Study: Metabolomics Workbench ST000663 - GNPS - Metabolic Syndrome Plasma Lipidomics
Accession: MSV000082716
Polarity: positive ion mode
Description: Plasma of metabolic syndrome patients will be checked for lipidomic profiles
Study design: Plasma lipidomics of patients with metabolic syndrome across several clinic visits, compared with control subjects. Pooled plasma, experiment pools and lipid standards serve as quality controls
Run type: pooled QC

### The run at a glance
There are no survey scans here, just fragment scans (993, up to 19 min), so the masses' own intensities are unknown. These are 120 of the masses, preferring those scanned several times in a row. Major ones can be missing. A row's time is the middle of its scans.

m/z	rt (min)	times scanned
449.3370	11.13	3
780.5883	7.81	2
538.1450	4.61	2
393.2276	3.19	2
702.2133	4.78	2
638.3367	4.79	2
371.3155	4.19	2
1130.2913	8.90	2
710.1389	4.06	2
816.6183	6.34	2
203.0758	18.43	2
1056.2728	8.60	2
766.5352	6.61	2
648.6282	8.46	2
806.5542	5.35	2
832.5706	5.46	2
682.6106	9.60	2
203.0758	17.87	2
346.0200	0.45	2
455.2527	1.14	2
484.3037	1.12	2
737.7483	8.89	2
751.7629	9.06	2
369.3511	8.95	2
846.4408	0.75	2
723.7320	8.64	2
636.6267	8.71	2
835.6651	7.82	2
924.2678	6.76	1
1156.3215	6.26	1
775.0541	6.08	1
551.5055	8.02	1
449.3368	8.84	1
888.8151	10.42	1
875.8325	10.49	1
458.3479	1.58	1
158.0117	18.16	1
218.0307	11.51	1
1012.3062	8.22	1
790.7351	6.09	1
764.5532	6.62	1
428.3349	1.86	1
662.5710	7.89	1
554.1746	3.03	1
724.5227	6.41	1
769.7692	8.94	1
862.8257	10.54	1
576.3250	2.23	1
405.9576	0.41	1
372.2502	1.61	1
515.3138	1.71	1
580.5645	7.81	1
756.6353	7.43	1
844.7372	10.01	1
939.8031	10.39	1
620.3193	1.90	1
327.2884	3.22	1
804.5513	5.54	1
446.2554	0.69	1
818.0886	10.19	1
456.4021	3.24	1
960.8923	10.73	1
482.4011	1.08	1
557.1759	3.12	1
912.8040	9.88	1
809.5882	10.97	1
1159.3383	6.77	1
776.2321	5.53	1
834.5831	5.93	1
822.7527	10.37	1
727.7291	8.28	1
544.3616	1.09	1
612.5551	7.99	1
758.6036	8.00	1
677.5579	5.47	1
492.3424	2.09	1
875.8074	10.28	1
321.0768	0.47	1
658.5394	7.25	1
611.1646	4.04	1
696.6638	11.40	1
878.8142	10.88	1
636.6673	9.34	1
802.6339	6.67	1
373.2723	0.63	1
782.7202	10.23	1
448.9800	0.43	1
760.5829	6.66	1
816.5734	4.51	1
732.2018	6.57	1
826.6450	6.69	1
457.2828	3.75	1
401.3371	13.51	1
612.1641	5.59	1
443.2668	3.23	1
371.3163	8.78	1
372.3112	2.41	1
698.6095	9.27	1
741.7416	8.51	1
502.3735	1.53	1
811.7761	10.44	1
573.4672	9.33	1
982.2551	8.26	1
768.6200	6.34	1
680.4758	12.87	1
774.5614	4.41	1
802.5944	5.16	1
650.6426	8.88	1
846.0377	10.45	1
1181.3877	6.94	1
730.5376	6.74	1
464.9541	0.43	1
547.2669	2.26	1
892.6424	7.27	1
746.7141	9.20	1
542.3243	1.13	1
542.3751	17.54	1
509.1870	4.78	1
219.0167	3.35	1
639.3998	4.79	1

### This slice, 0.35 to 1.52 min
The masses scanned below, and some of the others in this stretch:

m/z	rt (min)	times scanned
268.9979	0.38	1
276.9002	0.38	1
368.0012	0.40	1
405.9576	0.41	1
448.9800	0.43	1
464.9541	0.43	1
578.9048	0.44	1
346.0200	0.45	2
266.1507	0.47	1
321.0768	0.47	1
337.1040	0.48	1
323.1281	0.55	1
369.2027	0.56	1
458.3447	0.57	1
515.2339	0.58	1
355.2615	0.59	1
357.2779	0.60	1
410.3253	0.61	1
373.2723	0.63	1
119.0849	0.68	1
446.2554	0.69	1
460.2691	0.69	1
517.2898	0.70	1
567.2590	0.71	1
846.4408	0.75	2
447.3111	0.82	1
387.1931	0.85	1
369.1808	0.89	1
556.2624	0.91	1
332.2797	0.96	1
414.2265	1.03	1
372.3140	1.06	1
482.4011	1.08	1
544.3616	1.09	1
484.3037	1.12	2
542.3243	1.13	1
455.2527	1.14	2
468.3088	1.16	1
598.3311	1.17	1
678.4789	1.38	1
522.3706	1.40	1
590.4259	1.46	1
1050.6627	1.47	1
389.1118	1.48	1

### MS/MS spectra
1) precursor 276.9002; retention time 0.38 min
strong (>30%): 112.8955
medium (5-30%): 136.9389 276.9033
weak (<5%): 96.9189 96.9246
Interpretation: Probably not a sample metabolite as such: salt cluster ion, C4H6O4ClNa2K2+.

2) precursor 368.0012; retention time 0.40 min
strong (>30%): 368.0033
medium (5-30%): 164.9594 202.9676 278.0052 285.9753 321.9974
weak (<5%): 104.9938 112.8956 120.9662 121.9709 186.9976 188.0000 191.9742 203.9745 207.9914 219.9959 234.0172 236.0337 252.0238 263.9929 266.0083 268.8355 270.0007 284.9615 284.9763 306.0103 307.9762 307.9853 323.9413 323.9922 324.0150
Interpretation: Likely inorganic or metal-containing ion.

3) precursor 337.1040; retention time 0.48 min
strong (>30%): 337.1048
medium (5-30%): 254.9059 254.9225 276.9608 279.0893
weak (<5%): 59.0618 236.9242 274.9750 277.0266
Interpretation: Ion formula probably C18H18NaO5+. Another ion of the same compound would help confirm this.

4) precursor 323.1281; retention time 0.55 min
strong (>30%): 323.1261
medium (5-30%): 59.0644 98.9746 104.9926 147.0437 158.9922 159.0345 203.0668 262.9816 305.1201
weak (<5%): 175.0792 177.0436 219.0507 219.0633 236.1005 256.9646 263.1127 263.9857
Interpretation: Ion formula probably C20H19O4+. A better scan would help confirm this.

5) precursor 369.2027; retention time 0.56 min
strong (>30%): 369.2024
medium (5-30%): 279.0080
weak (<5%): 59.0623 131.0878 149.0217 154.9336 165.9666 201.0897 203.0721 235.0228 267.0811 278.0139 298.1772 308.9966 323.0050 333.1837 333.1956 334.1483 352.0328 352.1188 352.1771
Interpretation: Neutral losses: NH3 to 352.1771, 2 H2O to 333.1837.

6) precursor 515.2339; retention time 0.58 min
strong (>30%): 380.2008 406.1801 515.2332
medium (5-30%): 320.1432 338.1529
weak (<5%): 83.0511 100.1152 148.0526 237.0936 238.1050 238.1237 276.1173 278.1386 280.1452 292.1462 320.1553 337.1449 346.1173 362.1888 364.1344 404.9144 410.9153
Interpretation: Likely formula C31H31FN2O4 ([M+H]+, ion C31H32FN2O4+).
Assigned peaks: 338.1529 = C24H20NO+ (loss of C7H12FNO3); 515.2332 = C31H32FN2O4+ (precursor)
Possible structures for C31H31FN2O4 [M+H]+ (probability): CC(C)c1c(C(=O)Nc2ccc(O)cc2)c(-c2ccccc2)c(-c2ccc(F)cc2)n1CCCCC(=O)O (in silico): 16%; something else: 84%

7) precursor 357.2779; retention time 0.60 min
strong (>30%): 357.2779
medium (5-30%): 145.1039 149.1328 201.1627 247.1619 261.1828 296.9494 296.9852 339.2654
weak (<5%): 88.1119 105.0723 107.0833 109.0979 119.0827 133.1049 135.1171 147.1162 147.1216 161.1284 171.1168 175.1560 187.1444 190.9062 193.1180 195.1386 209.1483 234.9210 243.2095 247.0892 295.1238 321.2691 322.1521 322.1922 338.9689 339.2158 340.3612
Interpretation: Ion formula C24H37O2+; adduct and structure open. Possibly formed in the source.

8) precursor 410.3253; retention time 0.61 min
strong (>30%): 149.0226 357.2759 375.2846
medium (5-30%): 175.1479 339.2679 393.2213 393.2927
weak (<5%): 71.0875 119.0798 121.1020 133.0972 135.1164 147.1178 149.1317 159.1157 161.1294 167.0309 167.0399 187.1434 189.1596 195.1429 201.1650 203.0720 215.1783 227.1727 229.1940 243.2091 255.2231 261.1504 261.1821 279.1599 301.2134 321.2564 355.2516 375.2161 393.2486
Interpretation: Ion formula C24H44NO4+; adduct and structure open.

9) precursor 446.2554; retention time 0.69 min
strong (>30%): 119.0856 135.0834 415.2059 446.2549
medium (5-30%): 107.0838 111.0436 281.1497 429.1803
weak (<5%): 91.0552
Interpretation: By mass alone: 119.0856 C9H11+, 91.0552 C7H7+.

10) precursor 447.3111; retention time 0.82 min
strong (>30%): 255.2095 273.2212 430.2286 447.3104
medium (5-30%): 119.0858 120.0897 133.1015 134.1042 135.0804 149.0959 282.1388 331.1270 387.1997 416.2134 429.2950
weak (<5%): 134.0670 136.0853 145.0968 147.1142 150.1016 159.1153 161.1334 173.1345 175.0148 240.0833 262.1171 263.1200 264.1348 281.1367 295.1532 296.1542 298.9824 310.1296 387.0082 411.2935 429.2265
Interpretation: By mass alone: 161.1334 C12H17+, 133.1015 C10H13+, 119.0858 C9H11+.

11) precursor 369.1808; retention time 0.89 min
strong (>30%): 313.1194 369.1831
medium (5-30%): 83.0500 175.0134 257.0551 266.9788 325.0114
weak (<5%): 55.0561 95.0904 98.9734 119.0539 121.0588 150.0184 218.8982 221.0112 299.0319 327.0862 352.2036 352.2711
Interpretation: Ion formula probably C21H25N2O4+.
Assigned peaks: 83.0500 = C5H7O+; 257.0551 = C13H9N2O4+ (loss of C8H16); 313.1194 = C17H17N2O4+ (loss of C4H8); 369.1831 = C21H25N2O4+ (precursor)

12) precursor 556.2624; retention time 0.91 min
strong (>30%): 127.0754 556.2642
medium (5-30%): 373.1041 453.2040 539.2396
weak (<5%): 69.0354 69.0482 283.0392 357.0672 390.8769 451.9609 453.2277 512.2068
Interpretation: Likely formula C29H34N2O8 ([M+NH4]+, ion C29H38N3O8+). Likely class: Benzene and substituted derivatives.
Assigned peaks: 127.0754 = C7H11O2+; 373.1041 = C18H17N2O7+ (loss of C11H21NO); 453.2040 = C25H29N2O6+ (loss of C4H9NO2); 539.2396 = C29H35N2O8+ (loss of NH3); 556.2642 = C29H38N3O8+ (precursor)
Possible structures for C29H34N2O8 [M+NH4]+ (probability): C=C(C)C(=O)OCCCOC(=O)Nc1ccc(Cc2ccc(NC(=O)OCCCOC(=O)C(=C)C)cc2)cc1: 20%; C=C(C)C(=O)OCC(C)OC(=O)Nc1ccc(Cc2ccc(NC(=O)OC(C)COC(=O)C(=C)C)cc2)cc1: 16%; something else: 64%

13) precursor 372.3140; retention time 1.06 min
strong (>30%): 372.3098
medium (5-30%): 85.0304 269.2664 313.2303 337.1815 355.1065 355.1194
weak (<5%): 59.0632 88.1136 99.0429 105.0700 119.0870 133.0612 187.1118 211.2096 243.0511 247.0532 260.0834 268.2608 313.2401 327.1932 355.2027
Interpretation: Neutral losses: C3H9N to 313.2401. By mass alone: 105.0700 C8H9+.

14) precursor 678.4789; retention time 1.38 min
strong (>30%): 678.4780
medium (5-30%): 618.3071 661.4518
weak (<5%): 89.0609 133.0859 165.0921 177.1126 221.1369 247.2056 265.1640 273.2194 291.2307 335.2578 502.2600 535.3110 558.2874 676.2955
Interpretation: [M+NH4]+ of C35H64O11; a weak lead is CCCCCCCCCc1ccc(OCCOCCOCCOCCOCCOCCOCCOCCOCCOCCO)cc1 or something close to it.
Assigned peaks: 133.0859 = C6H13O3+; 177.1126 = C8H17O4+; 247.2056 = C17H27O+; 291.2307 = C19H31O2+; 335.2578 = C21H35O3+; 535.3110 = C26H47O11+ (loss of C9H21N); 661.4518 = C35H65O11+ (loss of NH3); 678.4780 = C35H68NO11+ (precursor)
Possible structures for C35H64O11 [M+NH4]+ (probability): CCCCCCCCCc1ccc(OCCOCCOCCOCCOCCOCCOCCOCCOCCOCCO)cc1: 39%; CCCCCCC(C)(C)c1ccc(OCCOCCOCCOCCOCCOCCOCCOCCOCCOCCO)cc1: 7%; CC(C)CCCCCCc1ccc(OCCOCCOCCOCCOCCOCCOCCOCCOCCOCCO)cc1: 6%; CC(C)C(C)CC(C)(C)c1ccc(OCCOCCOCCOCCOCCOCCOCCOCCOCCOCCO)cc1: 5%; CCC(C)CCC(CC)c1ccc(OCCOCCOCCOCCOCCOCCOCCOCCOCCOCCO)cc1: 5%; something else: 38%

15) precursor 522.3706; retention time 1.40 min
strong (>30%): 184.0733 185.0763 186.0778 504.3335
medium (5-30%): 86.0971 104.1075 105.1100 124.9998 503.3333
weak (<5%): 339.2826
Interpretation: By mass alone: 104.1075 C5H14NO+, 86.0971 C5H12N+. Possible markers: 104.1075 (choline).

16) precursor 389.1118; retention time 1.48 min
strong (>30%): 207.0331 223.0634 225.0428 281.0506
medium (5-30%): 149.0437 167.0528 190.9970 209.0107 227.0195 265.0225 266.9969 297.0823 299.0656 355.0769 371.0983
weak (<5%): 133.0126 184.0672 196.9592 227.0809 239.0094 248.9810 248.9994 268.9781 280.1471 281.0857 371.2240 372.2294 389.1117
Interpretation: Likely siloxane background ion.

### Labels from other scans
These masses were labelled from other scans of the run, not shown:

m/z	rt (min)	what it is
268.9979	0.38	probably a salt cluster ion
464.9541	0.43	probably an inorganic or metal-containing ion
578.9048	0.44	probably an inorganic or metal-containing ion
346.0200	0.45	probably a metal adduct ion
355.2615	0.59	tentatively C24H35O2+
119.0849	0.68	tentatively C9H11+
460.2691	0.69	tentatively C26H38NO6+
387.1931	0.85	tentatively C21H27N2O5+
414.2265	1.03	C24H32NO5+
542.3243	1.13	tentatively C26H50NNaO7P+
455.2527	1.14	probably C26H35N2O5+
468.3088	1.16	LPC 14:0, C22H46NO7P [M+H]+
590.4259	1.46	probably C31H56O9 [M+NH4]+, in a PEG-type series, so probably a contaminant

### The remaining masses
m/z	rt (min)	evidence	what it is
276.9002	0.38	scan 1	probably a salt cluster ion
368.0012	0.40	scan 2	probably an inorganic or metal-containing ion
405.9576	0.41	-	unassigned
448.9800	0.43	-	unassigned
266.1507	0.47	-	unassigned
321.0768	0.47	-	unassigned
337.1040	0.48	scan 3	tentatively C18H18NaO5+
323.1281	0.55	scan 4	tentatively C20H19O4+
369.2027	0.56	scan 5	unassigned
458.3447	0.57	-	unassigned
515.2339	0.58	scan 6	probably C31H31FN2O4 [M+H]+
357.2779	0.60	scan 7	probably C24H37O2+
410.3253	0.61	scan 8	probably C24H44NO4+
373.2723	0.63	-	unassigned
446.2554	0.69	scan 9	unassigned
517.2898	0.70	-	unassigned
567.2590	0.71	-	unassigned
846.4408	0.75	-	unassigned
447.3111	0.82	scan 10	unassigned
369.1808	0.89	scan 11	tentatively C21H25N2O4+
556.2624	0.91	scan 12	probably C29H34N2O8 [M+NH4]+
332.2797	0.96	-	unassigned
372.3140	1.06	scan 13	unassigned
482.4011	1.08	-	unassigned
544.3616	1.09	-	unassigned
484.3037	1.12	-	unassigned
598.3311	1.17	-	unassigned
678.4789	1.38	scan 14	tentatively CCCCCCCCCc1ccc(OCCOCCOCCOCCOCCOCCOCCOCCOCCOCCO)cc1 or an isomer, C35H64O11 [M+NH4]+, usually a lab contaminant
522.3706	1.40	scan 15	unassigned
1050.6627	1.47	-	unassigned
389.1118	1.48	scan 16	probably a siloxane background ion